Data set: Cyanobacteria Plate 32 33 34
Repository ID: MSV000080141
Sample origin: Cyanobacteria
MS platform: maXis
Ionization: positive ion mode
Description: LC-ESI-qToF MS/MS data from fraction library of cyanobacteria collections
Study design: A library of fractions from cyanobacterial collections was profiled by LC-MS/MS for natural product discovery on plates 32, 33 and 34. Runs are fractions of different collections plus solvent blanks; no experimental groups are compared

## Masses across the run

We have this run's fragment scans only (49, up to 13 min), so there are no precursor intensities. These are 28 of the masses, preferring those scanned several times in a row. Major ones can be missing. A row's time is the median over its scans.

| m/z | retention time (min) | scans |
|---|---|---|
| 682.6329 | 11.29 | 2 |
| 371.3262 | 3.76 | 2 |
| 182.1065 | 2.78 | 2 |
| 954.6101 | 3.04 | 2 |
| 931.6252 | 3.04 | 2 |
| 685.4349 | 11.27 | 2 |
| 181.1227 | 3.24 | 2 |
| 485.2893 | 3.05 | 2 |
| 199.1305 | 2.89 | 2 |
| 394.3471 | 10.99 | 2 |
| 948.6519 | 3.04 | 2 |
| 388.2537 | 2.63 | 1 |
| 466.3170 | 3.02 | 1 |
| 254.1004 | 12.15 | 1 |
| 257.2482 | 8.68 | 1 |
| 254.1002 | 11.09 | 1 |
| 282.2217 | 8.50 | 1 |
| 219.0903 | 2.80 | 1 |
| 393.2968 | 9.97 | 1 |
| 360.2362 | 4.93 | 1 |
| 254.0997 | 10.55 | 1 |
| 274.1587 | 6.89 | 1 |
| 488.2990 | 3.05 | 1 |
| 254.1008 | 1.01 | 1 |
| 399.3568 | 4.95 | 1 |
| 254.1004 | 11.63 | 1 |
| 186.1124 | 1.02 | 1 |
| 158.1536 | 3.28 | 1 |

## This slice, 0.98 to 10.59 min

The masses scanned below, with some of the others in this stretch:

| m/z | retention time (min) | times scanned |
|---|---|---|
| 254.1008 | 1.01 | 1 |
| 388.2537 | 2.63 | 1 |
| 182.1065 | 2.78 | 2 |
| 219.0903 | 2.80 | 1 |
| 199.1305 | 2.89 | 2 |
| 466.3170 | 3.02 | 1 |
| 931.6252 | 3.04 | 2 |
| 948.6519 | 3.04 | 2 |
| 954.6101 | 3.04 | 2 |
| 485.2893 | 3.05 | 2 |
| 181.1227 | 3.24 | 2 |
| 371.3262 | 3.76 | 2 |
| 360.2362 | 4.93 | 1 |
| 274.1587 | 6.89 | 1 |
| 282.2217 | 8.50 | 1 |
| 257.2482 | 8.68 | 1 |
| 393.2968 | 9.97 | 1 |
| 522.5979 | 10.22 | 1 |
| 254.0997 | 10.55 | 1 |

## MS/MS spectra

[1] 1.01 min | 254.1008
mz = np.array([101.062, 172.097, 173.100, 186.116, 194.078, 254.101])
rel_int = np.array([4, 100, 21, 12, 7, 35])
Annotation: C10H17NNaO5+; most likely C10H17NO5 as [M+Na]+. No structure assigned. Class: Carboxylic acids and derivatives.
Candidates for C10H17NO5 [M+Na]+, with the chance of each:
  2-[acetyl(2-acetyloxyethyl)amino]ethyl acetate, CC(=O)OCCN(CCOC(C)=O)C(C)=O: 0.42
  (2-acetamido-3-acetyloxybutyl) acetate, CC(=O)NC(COC(C)=O)C(C)OC(C)=O: 0.04
  CC(=O)OCC(COC(C)=O)N(C)C(C)=O (in silico): 0.03
  something else: 0.51
Peaks:
  172.097 C8H14NO3+ loss of C2H3NaO2
  194.078 C8H13NNaO3+ loss of C2H4O2
  254.101 C10H17NNaO5+ (precursor)

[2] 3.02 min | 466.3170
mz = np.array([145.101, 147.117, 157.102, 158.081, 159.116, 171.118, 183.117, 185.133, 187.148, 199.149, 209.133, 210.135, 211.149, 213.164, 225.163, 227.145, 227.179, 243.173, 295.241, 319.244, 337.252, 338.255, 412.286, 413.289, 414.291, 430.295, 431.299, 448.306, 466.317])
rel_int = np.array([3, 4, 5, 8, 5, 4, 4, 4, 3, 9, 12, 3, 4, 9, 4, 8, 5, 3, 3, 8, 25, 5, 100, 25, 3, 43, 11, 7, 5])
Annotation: C26H43NO6, seen as [M+H]+. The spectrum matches glycocholic acid, CC(CCC(=O)NCC(=O)O)C1CCC2C3C(O)CC4CC(O)CCC4(C)C3CC(O)C12C (MSI level 2). Compound class: Lipids and lipid-like molecules > Steroids and steroid derivatives.
Peaks:
  157.102 C12H13+
  158.081 C7H12NO3+
  159.116 C12H15+
  183.117 C14H15+
  185.133 C14H17+
  187.148 C14H19+
  199.149 C15H19+
  209.133 C16H17+
  211.149 C16H19+
  213.164 C16H21+
  225.163 C17H21+
  227.179 C17H23+
  243.173 C17H23O+
  319.244 C24H31+
  337.252 C24H33O+
  412.286 C26H38NO3+ loss of 3 H2O
  430.295 C26H40NO4+ loss of 2 H2O
  448.306 C26H42NO5+ loss of H2O
  466.317 C26H44NO6+ (precursor)

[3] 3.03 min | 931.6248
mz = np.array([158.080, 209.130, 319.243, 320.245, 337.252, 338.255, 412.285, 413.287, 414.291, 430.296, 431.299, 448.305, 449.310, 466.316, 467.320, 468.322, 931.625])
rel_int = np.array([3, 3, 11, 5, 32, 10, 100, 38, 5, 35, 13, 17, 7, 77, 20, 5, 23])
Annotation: Appears at about the same time as scan 2, and together they fit one molecule, C26H43NO6, as [M+H]+ there and [2M+H]+ here. The ion is then C52H87N2O12+.
Peaks:
  319.243 C24H31+
  337.252 C24H33O+
  412.285 C26H38NO3+
  430.296 C26H40NO4+
  448.305 C26H42NO5+
  466.316 C26H44NO6+
  931.625 C52H87N2O12+ (precursor)

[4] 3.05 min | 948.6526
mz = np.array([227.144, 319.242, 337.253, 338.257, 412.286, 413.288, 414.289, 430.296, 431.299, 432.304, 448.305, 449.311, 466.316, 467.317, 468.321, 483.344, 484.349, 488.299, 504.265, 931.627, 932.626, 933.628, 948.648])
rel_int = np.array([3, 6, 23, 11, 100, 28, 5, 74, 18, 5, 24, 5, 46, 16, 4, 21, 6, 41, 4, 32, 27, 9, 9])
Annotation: Elutes with scan 2, and the two masses fit one molecule, C26H43NO6, as [M+H]+ there and [2M+NH4]+ here. Tentatively glycocholic acid, CC(CCC(=O)NCC(=O)O)C1CCC2C3C(O)CC4CC(O)CCC4(C)C3CC(O)C12C or a related isomer (C26H43NO6, [2M+NH4]+). Another ion of the same compound would help confirm this.
Peaks:
  319.242 C24H31+
  337.253 C24H33O+
  412.286 C26H38NO3+
  430.296 C26H40NO4+
  448.305 C26H42NO5+
  466.316 C26H44NO6+
  931.627 C52H87N2O12+ loss of NH3
  932.626 C51H86N3O12+ loss of CH4
  948.648 C52H90N3O12+ (precursor)

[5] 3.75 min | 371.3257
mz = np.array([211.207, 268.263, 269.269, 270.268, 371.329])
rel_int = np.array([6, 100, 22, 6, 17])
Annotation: Ion formula C21H43N2O3+; adduct and structure open.
Peaks:
  268.263 C17H34NO+
  371.329 C21H43N2O3+ (precursor)

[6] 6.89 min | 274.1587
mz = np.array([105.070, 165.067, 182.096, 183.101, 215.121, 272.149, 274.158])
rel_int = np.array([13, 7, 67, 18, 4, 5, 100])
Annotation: C20H20N+; most likely C20H19N as [M+H]+. No structure assigned. Class: Benzene and substituted derivatives.
Peaks:
  105.070 C8H9+
  182.096 C13H12N+ loss of C7H8
  274.158 C20H20N+ (precursor)

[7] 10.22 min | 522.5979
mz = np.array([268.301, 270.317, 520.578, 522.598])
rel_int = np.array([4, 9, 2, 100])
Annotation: Ion formula C36H76N+; adduct and structure open. Class: Organonitrogen compounds.
Peaks:
  268.301 C18H38N+
  270.317 C18H40N+
  522.598 C36H76N+ (precursor)

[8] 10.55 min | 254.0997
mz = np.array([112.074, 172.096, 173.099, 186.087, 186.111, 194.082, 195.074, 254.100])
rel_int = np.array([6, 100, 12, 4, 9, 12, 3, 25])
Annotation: C10H17NNaO5+; most likely C10H17NO5 as [M+Na]+. No structure assigned. Class: Carboxylic acids and derivatives.
Candidates for C10H17NO5 [M+Na]+, with the chance of each:
  2-[acetyl(2-acetyloxyethyl)amino]ethyl acetate, CC(=O)OCCN(CCOC(C)=O)C(C)=O: 0.42
  (2-acetamido-3-acetyloxybutyl) acetate, CC(=O)NC(COC(C)=O)C(C)OC(C)=O: 0.04
  CC(=O)OCC(COC(C)=O)N(C)C(C)=O (in silico): 0.03
  something else: 0.51
Peaks:
  112.074 C4H11NNaO+
  172.096 C8H14NO3+ loss of C2H3NaO2
  186.111 C9H16NO3+ loss of CHNaO2
  194.082 C10H12NO3+
  254.100 C10H17NNaO5+ (precursor)

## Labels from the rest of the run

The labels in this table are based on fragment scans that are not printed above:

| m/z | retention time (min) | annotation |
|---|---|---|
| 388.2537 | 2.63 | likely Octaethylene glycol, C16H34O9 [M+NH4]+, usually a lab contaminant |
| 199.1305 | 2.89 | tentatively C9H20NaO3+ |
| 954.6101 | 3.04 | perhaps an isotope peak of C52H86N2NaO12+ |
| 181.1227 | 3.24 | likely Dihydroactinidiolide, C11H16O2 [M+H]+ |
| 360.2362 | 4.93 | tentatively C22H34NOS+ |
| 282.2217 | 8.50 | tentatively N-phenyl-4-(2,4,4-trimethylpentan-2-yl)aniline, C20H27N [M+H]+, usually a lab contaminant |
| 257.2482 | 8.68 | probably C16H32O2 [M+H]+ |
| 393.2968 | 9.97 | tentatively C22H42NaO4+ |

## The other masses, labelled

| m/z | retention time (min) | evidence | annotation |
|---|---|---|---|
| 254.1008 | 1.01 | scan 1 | probably C10H17NO5 [M+Na]+ |
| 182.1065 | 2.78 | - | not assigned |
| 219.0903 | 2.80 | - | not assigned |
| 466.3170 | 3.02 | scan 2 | putatively glycocholic acid, C26H43NO6 [M+H]+ |
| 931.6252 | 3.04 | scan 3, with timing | probably [2M+H]+ of the molecule that gives 466.3170 (putatively glycocholic acid) |
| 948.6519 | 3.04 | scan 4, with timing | probably [2M+NH4]+ of the molecule that gives 466.3170 (putatively glycocholic acid) |
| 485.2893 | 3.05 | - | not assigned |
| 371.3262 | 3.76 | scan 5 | C21H43N2O3+ |
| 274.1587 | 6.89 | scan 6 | probably C20H19N [M+H]+ |
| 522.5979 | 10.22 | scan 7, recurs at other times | C36H76N+ (perhaps background, or a peak's tail) |
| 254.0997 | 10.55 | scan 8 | probably C10H17NO5 [M+Na]+ |

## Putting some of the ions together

- At 3.02 min, 3 masses probably come from one molecule, putatively glycocholic acid (C26H43NO6): 466.3170 [M+H]+, 931.6252 [2M+H]+ and 948.6519 [2M+NH4]+.